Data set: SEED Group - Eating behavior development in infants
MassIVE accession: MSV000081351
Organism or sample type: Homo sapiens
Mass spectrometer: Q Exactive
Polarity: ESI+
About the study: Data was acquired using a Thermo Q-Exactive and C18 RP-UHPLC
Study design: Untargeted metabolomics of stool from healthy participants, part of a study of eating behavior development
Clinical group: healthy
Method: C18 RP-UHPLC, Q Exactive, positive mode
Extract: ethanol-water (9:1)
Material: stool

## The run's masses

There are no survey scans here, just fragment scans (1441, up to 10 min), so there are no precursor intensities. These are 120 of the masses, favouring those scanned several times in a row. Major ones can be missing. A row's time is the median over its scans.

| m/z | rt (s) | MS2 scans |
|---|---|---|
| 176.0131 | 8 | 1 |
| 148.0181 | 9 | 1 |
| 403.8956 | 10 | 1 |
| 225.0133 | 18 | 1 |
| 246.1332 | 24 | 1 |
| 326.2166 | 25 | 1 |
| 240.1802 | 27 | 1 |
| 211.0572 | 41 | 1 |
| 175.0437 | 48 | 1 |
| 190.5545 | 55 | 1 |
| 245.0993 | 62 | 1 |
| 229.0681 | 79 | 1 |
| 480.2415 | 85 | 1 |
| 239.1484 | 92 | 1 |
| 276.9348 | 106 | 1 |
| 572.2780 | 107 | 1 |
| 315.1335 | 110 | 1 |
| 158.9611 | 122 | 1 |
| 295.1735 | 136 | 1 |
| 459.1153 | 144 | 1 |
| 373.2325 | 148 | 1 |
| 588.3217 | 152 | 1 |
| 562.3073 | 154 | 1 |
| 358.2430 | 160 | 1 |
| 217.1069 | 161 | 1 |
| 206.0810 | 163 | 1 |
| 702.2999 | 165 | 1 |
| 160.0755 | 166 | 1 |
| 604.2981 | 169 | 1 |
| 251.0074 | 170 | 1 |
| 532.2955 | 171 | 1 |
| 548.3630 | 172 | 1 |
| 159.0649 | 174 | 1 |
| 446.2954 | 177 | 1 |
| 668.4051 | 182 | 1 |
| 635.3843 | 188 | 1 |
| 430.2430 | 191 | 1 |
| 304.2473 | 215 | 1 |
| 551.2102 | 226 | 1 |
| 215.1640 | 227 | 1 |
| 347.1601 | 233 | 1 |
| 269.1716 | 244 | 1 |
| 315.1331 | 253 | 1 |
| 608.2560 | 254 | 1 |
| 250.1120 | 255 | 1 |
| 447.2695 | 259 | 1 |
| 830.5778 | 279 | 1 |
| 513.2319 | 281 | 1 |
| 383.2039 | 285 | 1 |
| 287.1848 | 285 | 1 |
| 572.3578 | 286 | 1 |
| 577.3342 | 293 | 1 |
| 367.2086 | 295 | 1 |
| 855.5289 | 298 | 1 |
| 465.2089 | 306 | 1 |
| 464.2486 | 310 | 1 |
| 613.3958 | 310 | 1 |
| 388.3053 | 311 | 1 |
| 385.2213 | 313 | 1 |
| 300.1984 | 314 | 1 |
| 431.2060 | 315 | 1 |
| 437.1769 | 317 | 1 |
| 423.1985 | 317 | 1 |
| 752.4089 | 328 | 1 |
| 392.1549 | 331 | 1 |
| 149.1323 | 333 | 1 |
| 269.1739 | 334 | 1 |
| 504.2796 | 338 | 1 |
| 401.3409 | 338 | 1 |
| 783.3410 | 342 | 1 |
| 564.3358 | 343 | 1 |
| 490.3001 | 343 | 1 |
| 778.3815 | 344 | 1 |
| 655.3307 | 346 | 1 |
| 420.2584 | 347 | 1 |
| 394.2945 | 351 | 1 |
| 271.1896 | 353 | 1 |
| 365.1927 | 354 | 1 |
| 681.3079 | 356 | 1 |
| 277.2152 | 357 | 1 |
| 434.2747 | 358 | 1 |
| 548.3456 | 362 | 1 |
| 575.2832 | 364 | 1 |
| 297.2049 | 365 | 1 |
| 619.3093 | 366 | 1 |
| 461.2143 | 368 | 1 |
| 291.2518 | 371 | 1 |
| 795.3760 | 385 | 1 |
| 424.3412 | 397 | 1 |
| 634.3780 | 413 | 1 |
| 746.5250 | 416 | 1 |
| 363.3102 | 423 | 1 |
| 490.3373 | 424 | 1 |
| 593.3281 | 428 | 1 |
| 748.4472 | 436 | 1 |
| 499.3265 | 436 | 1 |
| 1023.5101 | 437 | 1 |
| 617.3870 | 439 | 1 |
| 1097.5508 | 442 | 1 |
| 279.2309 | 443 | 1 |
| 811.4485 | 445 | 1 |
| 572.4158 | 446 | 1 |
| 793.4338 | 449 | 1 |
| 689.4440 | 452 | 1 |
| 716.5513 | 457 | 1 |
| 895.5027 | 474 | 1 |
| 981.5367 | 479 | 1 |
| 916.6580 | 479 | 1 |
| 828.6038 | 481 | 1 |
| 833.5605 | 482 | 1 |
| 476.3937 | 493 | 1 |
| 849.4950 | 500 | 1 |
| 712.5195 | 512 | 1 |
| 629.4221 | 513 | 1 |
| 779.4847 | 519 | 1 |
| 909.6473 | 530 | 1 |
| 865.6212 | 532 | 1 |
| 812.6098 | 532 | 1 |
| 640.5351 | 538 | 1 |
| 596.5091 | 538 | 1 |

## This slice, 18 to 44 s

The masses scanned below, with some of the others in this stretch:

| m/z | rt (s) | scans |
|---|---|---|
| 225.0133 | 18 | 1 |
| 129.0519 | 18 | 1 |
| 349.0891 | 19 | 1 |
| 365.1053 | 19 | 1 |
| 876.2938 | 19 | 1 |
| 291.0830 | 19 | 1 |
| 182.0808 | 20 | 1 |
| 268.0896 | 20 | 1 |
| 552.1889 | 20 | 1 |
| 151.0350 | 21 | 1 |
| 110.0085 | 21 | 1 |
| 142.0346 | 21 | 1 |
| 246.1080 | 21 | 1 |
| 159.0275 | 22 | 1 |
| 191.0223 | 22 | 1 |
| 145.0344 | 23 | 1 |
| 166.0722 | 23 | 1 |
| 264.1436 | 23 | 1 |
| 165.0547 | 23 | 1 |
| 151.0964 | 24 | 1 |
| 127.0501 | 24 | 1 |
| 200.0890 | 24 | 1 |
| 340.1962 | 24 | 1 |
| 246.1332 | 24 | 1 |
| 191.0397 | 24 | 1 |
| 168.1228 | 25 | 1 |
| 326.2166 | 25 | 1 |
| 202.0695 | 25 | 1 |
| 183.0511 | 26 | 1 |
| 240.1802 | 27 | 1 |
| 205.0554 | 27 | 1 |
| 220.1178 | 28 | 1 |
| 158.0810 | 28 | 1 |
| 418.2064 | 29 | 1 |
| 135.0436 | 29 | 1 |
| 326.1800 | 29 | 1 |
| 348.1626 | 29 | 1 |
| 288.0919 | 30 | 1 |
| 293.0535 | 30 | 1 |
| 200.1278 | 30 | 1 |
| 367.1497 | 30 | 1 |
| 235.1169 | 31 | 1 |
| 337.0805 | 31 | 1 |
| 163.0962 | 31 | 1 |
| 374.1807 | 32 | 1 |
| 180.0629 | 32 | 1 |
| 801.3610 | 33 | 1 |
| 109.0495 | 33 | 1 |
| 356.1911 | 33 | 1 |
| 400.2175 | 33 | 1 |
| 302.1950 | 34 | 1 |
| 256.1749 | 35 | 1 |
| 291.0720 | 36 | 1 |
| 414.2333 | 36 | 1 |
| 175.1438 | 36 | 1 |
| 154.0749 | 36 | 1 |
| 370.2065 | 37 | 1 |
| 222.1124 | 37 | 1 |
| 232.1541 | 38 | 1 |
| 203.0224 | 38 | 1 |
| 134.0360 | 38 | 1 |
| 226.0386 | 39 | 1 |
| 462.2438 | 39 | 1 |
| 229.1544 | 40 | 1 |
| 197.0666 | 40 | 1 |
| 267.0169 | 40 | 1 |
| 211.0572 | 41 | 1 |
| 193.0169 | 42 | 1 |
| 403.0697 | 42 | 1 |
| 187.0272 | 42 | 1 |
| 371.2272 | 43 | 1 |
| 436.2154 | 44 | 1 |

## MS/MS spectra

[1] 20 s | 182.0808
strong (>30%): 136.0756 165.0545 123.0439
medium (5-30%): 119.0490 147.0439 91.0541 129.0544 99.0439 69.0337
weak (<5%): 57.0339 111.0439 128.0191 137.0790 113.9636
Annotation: [M+H]+, C9H11NO3, NC(Cc1ccc(O)cc1)C(=O)O, Tyrosine [level 2].
Fragment ions: m/z 165.0545 C9H9O3+ loss of NH3; m/z 147.0439 C9H7O2+ loss of H2O + NH3; m/z 136.0756 C8H10NO+ loss of CH2O2; m/z 123.0439 C7H7O2+ loss of C2H5NO; m/z 119.0490 C8H7O+ loss of CH5NO2; m/z 91.0541 C7H7+ loss of C2H5NO3

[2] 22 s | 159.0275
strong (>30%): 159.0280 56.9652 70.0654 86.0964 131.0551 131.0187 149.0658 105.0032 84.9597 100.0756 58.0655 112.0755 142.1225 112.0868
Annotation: Best ion formula, uncertain: C5H4N4NaO+. Another ion of the same compound would help confirm this. Much of the strong signal is not assigned to this ion.

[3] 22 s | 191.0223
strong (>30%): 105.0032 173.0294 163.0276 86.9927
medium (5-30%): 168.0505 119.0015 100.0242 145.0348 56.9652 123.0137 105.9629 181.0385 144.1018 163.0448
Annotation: Likely calcium adduct ion: CaC5H11O5+. This scan alone may not settle the call. (p = 0.92)

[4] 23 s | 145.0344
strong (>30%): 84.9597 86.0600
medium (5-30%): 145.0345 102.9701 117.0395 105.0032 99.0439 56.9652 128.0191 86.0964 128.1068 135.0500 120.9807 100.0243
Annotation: Mass differences fit CO to 117.0395. Formula: undetermined. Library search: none.

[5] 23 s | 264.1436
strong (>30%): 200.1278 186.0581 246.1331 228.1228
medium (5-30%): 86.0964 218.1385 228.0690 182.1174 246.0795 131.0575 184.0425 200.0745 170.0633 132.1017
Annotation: Ion C11H22NO6+, likely [M+H]+ of C11H21NO6; structure open. (p = 0.96).
Fragment ions: m/z 246.1331 C11H20NO5+ loss of H2O; m/z 228.1228 C11H18NO4+ loss of 2 H2O; m/z 218.1385 C10H20NO4+ loss of CH2O2; m/z 200.1278 C10H18NO3+ loss of CH2O2 + H2O; m/z 182.1174 C10H16NO2+; m/z 132.1017 C6H14NO2+ loss of C5H8O4; m/z 86.0964 C5H12N+ loss of C6H10O6
Chance of each structure for C11H21NO6 [M+H]+: CC(C)CC(NC(C=O)C(O)C(O)CO)C(=O)O (in silico) (0.07); CC(C)CC(NCC(=O)C(O)C(O)CO)C(=O)O (0.04); something else (0.89)

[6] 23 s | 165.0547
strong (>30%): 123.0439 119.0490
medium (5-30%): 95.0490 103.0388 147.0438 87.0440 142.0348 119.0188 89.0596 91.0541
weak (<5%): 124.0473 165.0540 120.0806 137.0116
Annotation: Comes out with scan 1, and the two masses fit one molecule, C9H11NO3, as [M+H]+ there and [M+H-NH3]+ here. That would make the ion C9H9O3+.
Fragment ions: m/z 165.0540 C9H9O3+ (precursor); m/z 147.0438 C9H7O2+ loss of H2O; m/z 123.0439 C7H7O2+ loss of C2H2O; m/z 119.0490 C8H7O+ loss of CH2O2; m/z 95.0490 C6H7O+ loss of C3H2O2; m/z 91.0541 C7H7+ loss of C2H2O3

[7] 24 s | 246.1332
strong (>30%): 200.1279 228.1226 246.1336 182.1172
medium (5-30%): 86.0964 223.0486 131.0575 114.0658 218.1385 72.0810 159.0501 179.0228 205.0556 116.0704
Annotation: Comes out with scan 5, and together they fit one molecule, C11H21NO6, as [M+H]+ there and [M+H-H2O]+ here. So this ion is probably C11H20NO5+.
Fragment ions: m/z 246.1336 C11H20NO5+ (precursor); m/z 228.1226 C11H18NO4+ loss of H2O; m/z 218.1385 C10H20NO4+ loss of CO; m/z 200.1279 C10H18NO3+ loss of CH2O2; m/z 182.1172 C10H16NO2+ loss of CH2O2 + H2O; m/z 116.0704 C5H10NO2+ loss of C6H10O3; m/z 86.0964 C5H12N+ loss of C6H8O5; m/z 72.0810 C4H10N+ loss of C7H10O5

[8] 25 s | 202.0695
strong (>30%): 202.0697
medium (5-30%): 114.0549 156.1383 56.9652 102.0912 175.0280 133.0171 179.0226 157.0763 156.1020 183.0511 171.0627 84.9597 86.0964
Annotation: Fragments with one fitting formula: 114.0549 C5H8NO2+, 102.0912 C5H12NO+. Formula: undetermined. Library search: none.

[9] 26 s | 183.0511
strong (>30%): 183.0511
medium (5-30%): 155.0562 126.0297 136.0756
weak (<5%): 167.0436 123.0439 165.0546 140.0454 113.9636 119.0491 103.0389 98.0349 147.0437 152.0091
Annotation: Ion C6H7N4O3+, likely [M+H]+ of C6H6N4O3; structure open. (p = 0.98).
Fragment ions: m/z 183.0511 C6H7N4O3+ (precursor); m/z 155.0562 C5H7N4O2+ loss of CO; m/z 140.0454 C5H6N3O2+ loss of HNCO; m/z 126.0297 C4H4N3O2+ loss of C2H3NO; m/z 98.0349 C3H4N3O+ loss of C3H3NO2
Chance of each structure for C6H6N4O3 [M+H]+: 1-methyluric acid, Cn1c(=O)[nH]c2[nH]c(=O)[nH]c2c1=O (0.26); CN1C(=O)NC(=N)C(=NC=O)C1=O (0.04); something else (0.70)

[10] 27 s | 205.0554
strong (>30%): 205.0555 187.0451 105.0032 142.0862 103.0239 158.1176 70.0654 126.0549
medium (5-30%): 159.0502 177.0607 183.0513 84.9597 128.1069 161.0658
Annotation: Mass differences fit H2O to 187.0451, CO to 177.0607, CO2 to 161.0658, CH2O2 to 159.0502. Formula: undetermined. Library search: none.

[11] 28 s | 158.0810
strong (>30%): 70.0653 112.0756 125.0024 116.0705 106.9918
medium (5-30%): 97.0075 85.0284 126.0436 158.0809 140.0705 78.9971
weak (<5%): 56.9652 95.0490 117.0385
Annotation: Likely N-acetylproline, CC(=O)N1CCCC1C(=O)O (C7H11NO3, [M+H]+). (p = 0.78).
Fragment ions: m/z 158.0809 C7H12NO3+ (precursor); m/z 140.0705 C7H10NO2+ loss of H2O; m/z 116.0705 C5H10NO2+ loss of C2H2O; m/z 112.0756 C6H10NO+ loss of CH2O2; m/z 85.0284 C4H5O2+ loss of C3H7NO; m/z 70.0653 C4H8N+ pyrrolinium (proline/pyrrolidine immonium)
Chance of each structure for C7H11NO3 [M+H]+: N-acetylproline, CC(=O)N1CCCC1C(=O)O (0.78); 2-acetamidopent-4-enoic acid, C=CCC(NC(C)=O)C(=O)O (0.03); something else (0.19)

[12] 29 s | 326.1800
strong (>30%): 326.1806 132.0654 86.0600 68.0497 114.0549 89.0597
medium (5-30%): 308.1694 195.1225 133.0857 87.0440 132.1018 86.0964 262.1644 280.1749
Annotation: Best ion formula, uncertain: C13H28NO8+. (p = 0.57).
Fragment ions: m/z 326.1806 C13H28NO8+ (precursor); m/z 308.1694 C13H26NO7+ loss of H2O; m/z 280.1749 C12H26NO6+ loss of CH2O2; m/z 262.1644 C12H24NO5+ loss of CH2O2 + H2O; m/z 195.1225 C8H19O5+ loss of C5H9NO3; m/z 132.1018 C6H14NO2+ loss of C7H14O6; m/z 132.0654 C5H10NO3+ loss of C8H18O5; m/z 114.0549 C5H8NO2+; m/z 89.0597 C4H9O2+; m/z 87.0440 C4H7O2+; m/z 86.0964 C5H12N+; m/z 86.0600 C4H8NO+; m/z 68.0497 C4H6N+

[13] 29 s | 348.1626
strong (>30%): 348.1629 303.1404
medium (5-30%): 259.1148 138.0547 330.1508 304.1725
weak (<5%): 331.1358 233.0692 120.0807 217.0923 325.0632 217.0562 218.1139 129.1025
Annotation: Mass differences fit NH3 to 331.1358, CO2 to 304.1725, CH3NO to 303.1404. Tentative formulas, best first: C19H26NO3S+, score 0.50; C13H27NNaO8+, score 0.50. Top candidate: [M+H]+ of C19H25NO3S. Under C19H26NO3S+: assigned ions: 331.1358 C19H23O3S+, 330.1508 C19H24NO2S+, 304.1725 C18H26NOS+, 303.1404 C18H23O2S+, 259.1148 C16H19OS+, 138.0547 C7H8NO2+, 120.0807 C8H10N+. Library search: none.

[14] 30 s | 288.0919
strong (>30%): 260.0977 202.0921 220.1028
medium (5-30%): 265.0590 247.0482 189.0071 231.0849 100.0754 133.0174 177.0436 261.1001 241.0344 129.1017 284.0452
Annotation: Mass differences fit CO to 260.0977, C3H2O3 to 202.0921. Formula: undetermined. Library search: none.

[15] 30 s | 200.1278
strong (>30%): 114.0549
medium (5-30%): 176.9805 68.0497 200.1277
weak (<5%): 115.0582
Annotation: Composition C10H18NO3+; not identified further. (p = 0.99).
Fragment ions: m/z 200.1277 C10H18NO3+ (precursor); m/z 114.0549 C5H8NO2+ loss of C5H10O; m/z 68.0497 C4H6N+ loss of C6H12O3

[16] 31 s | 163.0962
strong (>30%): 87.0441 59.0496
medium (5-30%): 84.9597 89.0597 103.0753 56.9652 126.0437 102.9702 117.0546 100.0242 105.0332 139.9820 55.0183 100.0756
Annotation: Ion C7H15O4+, likely [M+H]+ of C7H14O4; structure open. (p = 0.94).
Fragment ions: m/z 117.0546 C5H9O3+ loss of C2H6O; m/z 103.0753 C5H11O2+ loss of C2H4O2; m/z 89.0597 C4H9O2+ loss of C3H6O2; m/z 87.0441 C4H7O2+ loss of C3H8O2; m/z 59.0496 C3H7O+ loss of C4H8O3; m/z 55.0183 C3H3O+
Chance of each structure for C7H14O4 [M+H]+: [(2S)-2-hydroxypropyl] (3R)-3-hydroxybutanoate, CC(O)COC(=O)CC(C)O (0.10); CC(O)CC(=O)OCCCO (in silico) (0.07); something else (0.83)

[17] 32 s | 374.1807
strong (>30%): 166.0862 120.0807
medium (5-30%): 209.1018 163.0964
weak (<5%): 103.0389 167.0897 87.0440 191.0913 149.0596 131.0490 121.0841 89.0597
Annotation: Best ion formula, uncertain: C17H28NO8+. Another ion of the same compound would help confirm this. (p = 0.76).
Fragment ions: m/z 209.1018 C8H17O6+ loss of C9H11NO2; m/z 166.0862 C9H12NO2+; m/z 163.0964 C7H15O4+; m/z 120.0807 C8H10N+; m/z 103.0389 C4H7O3+

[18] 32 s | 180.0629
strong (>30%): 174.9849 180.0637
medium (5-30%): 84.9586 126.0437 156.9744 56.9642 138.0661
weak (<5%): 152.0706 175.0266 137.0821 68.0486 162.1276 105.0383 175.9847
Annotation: Comes out with scan 11, and the two masses fit one molecule, C7H11NO3, as [M+H]+ there and [M+Na]+ here. So this ion is probably C7H11NNaO3+.

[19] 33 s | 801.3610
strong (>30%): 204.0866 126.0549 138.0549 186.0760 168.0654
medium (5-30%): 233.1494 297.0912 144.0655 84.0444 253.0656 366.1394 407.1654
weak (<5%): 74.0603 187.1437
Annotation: Composition C32H57N4O19+; not identified further. (p = 0.95). Likely class: Organooxygen compounds.
Fragment ions: m/z 366.1394 C14H24NO10+; m/z 297.0912 C21H13O2+; m/z 233.1494 C10H21N2O4+; m/z 204.0866 C8H14NO5+; m/z 186.0760 C8H12NO4+; m/z 168.0654 C8H10NO3+; m/z 144.0655 C6H10NO3+; m/z 138.0549 C7H8NO2+; m/z 126.0549 C6H8NO2+; m/z 84.0444 C4H6NO+; m/z 74.0603 C3H8NO+

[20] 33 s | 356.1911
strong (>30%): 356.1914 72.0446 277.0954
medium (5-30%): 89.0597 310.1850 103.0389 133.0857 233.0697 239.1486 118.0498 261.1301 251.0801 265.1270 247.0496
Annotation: Best ion formula, uncertain: C14H30NO9+. The call may need more than this one scan. (p = 0.60).
Fragment ions: m/z 356.1914 C14H30NO9+ (precursor); m/z 310.1850 C13H28NO7+ loss of CH2O2; m/z 265.1270 C11H21O7+ loss of C3H9NO2; m/z 239.1486 C10H23O6+ loss of C4H7NO3; m/z 103.0389 C4H7O3+; m/z 89.0597 C4H9O2+

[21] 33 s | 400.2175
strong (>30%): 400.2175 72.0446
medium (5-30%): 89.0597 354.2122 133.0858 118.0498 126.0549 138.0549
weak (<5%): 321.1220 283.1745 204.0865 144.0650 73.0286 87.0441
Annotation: Level 4: C16H34NO10+.
Fragment ions: m/z 400.2175 C16H34NO10+ (precursor); m/z 354.2122 C15H32NO8+ loss of CH2O2; m/z 283.1745 C12H27O7+ loss of C4H7NO3; m/z 204.0865 C8H14NO5+; m/z 89.0597 C4H9O2+; m/z 87.0441 C4H7O2+; m/z 73.0286 C3H5O2+

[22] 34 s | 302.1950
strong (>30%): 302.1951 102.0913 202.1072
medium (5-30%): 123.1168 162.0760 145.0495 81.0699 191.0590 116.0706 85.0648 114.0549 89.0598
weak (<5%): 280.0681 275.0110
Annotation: Ion C15H28NO5+, likely [M+H]+ of C15H27NO5; structure open. (p = 0.95).
Fragment ions: m/z 302.1951 C15H28NO5+ (precursor); m/z 202.1072 C9H16NO4+ loss of C6H12O; m/z 162.0760 C6H12NO4+ loss of C9H16O; m/z 145.0495 C6H9O4+ loss of C9H19NO; m/z 123.1168 C9H15+ loss of C6H13NO5; m/z 116.0706 C5H10NO2+ loss of C10H18O3; m/z 114.0549 C5H8NO2+ loss of C10H20O3; m/z 102.0913 C5H12NO+; m/z 89.0598 C4H9O2+; m/z 85.0648 C5H9O+; m/z 81.0699 C6H9+

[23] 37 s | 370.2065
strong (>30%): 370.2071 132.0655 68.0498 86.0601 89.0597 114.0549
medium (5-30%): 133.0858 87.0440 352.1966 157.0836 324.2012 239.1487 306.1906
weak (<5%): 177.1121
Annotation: Ion C15H32NO9+, likely [M+H]+ of C15H31NO9; structure open. (p = 0.96). Likely class: Carboxylic acids and derivatives.
Fragment ions: m/z 370.2071 C15H32NO9+ (precursor); m/z 352.1966 C15H30NO8+ loss of H2O; m/z 324.2012 C14H30NO7+ loss of CH2O2; m/z 306.1906 C14H28NO6+ loss of CH2O2 + H2O; m/z 239.1487 C10H23O6+ loss of C5H9NO3; m/z 177.1121 C8H17O4+ loss of C7H15NO5; m/z 132.0655 C5H10NO3+; m/z 114.0549 C5H8NO2+; m/z 89.0597 C4H9O2+; m/z 87.0440 C4H7O2+; m/z 86.0601 C4H8NO+; m/z 68.0498 C4H6N+

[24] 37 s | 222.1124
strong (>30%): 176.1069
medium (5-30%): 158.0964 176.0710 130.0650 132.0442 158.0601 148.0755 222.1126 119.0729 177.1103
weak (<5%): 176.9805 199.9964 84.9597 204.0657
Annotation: Ion C12H16NO3+, likely [M+H]+ of C12H15NO3; structure open. (p = 0.98).
Fragment ions: m/z 222.1126 C12H16NO3+ (precursor); m/z 176.1069 C11H14NO+ loss of CH2O2; m/z 176.0710 C10H10NO2+ loss of C2H6O; m/z 158.0964 C11H12N+ loss of CH2O2 + H2O; m/z 158.0601 C10H8NO+; m/z 148.0755 C9H10NO+ loss of C3H6O2; m/z 132.0442 C8H6NO+ loss of C4H10O2; m/z 130.0650 C9H8N+ loss of C3H8O3
Chance of each structure for C12H15NO3 [M+H]+: 2-(2-oxopropylamino)-3-phenylpropanoic acid, CC(=O)CNC(Cc1ccccc1)C(=O)O (0.24); 3-phenyl-2-(propanoylamino)propanoic acid, CCC(=O)NC(Cc1ccccc1)C(=O)O (0.03); something else (0.73)

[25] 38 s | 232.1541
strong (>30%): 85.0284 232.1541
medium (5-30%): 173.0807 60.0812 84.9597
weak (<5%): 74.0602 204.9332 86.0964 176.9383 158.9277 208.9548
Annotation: [M+H]+ of CAR 4:0, C11H21NO4; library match, given at the level the spectrum supports.
Fragment ions: m/z 232.1541 C11H22NO4+ (precursor); m/z 173.0807 C8H13O4+ loss of C3H9N; m/z 85.0284 C4H5O2+ loss of C7H17NO2; m/z 60.0812 C3H10N+ loss of C8H12O4

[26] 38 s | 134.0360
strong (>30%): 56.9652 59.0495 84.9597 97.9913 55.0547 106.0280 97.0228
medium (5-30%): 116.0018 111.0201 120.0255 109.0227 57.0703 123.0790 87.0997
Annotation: Likely calcium adduct ion: CaC2H10N2O2+. (p = 0.63)

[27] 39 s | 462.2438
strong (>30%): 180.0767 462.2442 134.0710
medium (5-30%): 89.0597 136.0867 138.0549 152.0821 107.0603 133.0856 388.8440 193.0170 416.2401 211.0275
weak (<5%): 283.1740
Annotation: Ion C20H36N3O9+, likely [M+H]+ of C20H35N3O9; structure open. This scan alone may not settle the call. (p = 0.80).
Fragment ions: m/z 462.2442 C20H36N3O9+ (precursor); m/z 416.2401 C19H34N3O7+ loss of CH2O2; m/z 180.0767 C8H10N3O2+; m/z 152.0821 C7H10N3O+; m/z 138.0549 C7H8NO2+; m/z 136.0867 C7H10N3+; m/z 134.0710 C7H8N3+; m/z 107.0603 C6H7N2+; m/z 89.0597 C4H9O2+

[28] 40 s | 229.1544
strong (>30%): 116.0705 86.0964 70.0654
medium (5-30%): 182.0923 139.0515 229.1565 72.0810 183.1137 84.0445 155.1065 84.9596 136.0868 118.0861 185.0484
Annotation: Ion C11H21N2O3+, likely [M+H]+ of C11H20N2O3; structure open. (p = 0.86).
Fragment ions: m/z 229.1565 C11H21N2O3+ (precursor); m/z 155.1065 C9H15O2+ loss of C2H6N2O; m/z 118.0861 C5H12NO2+ loss of C6H9NO; m/z 116.0705 C5H10NO2+ loss of C6H11NO; m/z 86.0964 C5H12N+ loss of C6H9NO3; m/z 84.0445 C4H6NO+ loss of C7H15NO2; m/z 72.0810 C4H10N+ loss of C7H11NO3; m/z 70.0654 C4H8N+ loss of C7H13NO3
Chance of each structure for C11H20N2O3 [M+H]+: Leucylproline, CC(C)CC(N)C(=O)N1CCCC1C(=O)O (0.15); H-Ile-Pro-OH, CCC(C)C(N)C(=O)N1CCCC1C(=O)O (0.12); something else (0.73)

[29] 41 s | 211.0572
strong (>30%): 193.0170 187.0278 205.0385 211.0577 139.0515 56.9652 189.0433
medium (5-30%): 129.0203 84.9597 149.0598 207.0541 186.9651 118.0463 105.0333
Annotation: Best ion formula, uncertain: C8H12NaO5+. Another ion of the same compound would help confirm this. Much of the strong signal is not assigned to this ion.

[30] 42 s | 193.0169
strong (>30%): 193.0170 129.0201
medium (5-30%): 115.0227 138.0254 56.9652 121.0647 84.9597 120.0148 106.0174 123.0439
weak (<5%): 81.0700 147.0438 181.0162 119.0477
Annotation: Formula: undetermined. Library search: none.

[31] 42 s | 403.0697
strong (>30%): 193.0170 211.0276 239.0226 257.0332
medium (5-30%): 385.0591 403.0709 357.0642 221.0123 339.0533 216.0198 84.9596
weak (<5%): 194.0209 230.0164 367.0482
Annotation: Mass differences fit H2O to 385.0591, CH2O2 to 357.0642. Tentative formulas, best first: C17H15N4O6S+, score 0.31. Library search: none.

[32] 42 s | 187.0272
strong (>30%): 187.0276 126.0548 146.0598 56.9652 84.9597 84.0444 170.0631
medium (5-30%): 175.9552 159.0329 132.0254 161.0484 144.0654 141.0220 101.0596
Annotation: Mass differences fit CO to 159.0329, CH2O2 to 141.0220. Fragments with one fitting formula: 126.0548 C6H8NO2+, 84.0444 C4H6NO+. Possible markers: 84.0444 (glutamate or glutamine fragment). Formula: undetermined. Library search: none.

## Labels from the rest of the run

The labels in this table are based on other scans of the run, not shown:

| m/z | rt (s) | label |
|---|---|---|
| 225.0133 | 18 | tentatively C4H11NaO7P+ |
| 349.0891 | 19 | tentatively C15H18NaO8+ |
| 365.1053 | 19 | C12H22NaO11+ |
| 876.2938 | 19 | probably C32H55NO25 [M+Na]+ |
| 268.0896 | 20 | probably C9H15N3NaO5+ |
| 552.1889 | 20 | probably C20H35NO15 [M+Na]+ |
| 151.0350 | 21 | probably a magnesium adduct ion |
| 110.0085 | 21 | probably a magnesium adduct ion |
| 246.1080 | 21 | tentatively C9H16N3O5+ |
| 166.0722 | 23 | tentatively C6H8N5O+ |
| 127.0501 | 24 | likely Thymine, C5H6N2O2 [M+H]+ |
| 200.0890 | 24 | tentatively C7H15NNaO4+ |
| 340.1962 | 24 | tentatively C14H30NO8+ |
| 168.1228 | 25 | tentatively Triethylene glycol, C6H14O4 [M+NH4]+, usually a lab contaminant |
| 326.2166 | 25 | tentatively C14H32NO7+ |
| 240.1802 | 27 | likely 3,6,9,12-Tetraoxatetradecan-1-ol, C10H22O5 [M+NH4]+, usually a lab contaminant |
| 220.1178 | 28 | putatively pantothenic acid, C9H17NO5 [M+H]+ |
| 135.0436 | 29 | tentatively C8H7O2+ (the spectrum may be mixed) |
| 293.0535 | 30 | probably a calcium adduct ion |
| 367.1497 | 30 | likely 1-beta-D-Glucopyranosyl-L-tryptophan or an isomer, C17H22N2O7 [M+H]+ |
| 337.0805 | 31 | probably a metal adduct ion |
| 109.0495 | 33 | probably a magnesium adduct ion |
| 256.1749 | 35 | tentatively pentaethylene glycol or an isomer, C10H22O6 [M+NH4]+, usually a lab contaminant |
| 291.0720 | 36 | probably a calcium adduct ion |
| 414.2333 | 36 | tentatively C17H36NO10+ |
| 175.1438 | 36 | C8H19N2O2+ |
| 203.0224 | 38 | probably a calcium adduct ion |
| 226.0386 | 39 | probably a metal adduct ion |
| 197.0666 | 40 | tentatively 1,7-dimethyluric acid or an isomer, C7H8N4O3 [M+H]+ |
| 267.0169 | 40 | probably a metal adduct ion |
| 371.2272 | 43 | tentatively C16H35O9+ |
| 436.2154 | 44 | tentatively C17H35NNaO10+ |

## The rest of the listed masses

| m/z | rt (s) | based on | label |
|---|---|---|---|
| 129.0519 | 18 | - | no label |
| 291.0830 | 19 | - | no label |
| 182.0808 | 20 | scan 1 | putatively Tyrosine, C9H11NO3 [M+H]+ |
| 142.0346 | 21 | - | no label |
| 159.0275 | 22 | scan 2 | tentatively C5H4N4NaO+ (the spectrum may be mixed) |
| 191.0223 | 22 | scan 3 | probably a calcium adduct ion |
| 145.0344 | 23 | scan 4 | no label |
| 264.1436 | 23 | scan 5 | probably C11H21NO6 [M+H]+ |
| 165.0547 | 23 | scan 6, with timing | probably [M+H-NH3]+ of the molecule that gives 182.0808 (putatively Tyrosine) |
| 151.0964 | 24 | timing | probably [M+H]+ of the molecule that gives 168.1228 (tentatively Triethylene glycol), usually a lab contaminant |
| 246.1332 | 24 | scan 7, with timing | probably [M+H-H2O]+ of the molecule that gives 264.1436 (C11H21NO6) |
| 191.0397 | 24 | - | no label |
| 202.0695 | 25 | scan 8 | no label |
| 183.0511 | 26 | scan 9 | probably C6H6N4O3 [M+H]+ |
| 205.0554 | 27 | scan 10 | no label |
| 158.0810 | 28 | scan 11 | likely N-acetylproline, C7H11NO3 [M+H]+ |
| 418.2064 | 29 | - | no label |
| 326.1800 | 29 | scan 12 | tentatively C13H28NO8+ |
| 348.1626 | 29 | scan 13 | no label |
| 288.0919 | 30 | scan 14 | no label |
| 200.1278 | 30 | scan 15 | C10H18NO3+ |
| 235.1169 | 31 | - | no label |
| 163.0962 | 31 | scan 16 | probably C7H14O4 [M+H]+ |
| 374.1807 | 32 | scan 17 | tentatively C17H28NO8+ |
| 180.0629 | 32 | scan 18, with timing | probably [M+Na]+ of the molecule that gives 158.0810 (likely N-acetylproline) |
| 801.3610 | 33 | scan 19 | C32H57N4O19+ |
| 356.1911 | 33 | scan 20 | tentatively C14H30NO9+ |
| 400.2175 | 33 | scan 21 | C16H34NO10+ |
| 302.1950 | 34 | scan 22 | probably C15H27NO5 [M+H]+ |
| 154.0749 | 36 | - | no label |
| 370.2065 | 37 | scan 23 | probably C15H31NO9 [M+H]+ |
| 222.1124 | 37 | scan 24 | probably C12H15NO3 [M+H]+ |
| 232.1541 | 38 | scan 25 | putatively CAR 4:0, C11H21NO4 [M+H]+ |
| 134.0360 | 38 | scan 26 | probably a calcium adduct ion |
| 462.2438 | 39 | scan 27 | probably C20H35N3O9 [M+H]+ |
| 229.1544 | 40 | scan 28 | probably C11H20N2O3 [M+H]+ |
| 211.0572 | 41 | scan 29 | tentatively C8H12NaO5+ (the spectrum may be mixed) |
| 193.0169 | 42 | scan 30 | no label |
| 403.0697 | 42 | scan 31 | no label |
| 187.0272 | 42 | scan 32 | no label |

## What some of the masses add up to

- At 20 s, 2 masses probably come from one molecule, putatively Tyrosine (C9H11NO3): 182.0808 [M+H]+ and 165.0547 [M+H-NH3]+.
- At 23 s, 2 masses probably come from one molecule, C11H21NO6: 264.1436 [M+H]+ and 246.1332 [M+H-H2O]+.
- At 25 s, 2 masses probably come from one molecule, tentatively Triethylene glycol (C6H14O4), usually a lab contaminant: 168.1228 [M+NH4]+ and 151.0964 [M+H]+.
- At 28 s, 2 masses probably come from one molecule, likely N-acetylproline (C7H11NO3): 158.0810 [M+H]+ and 180.0629 [M+Na]+.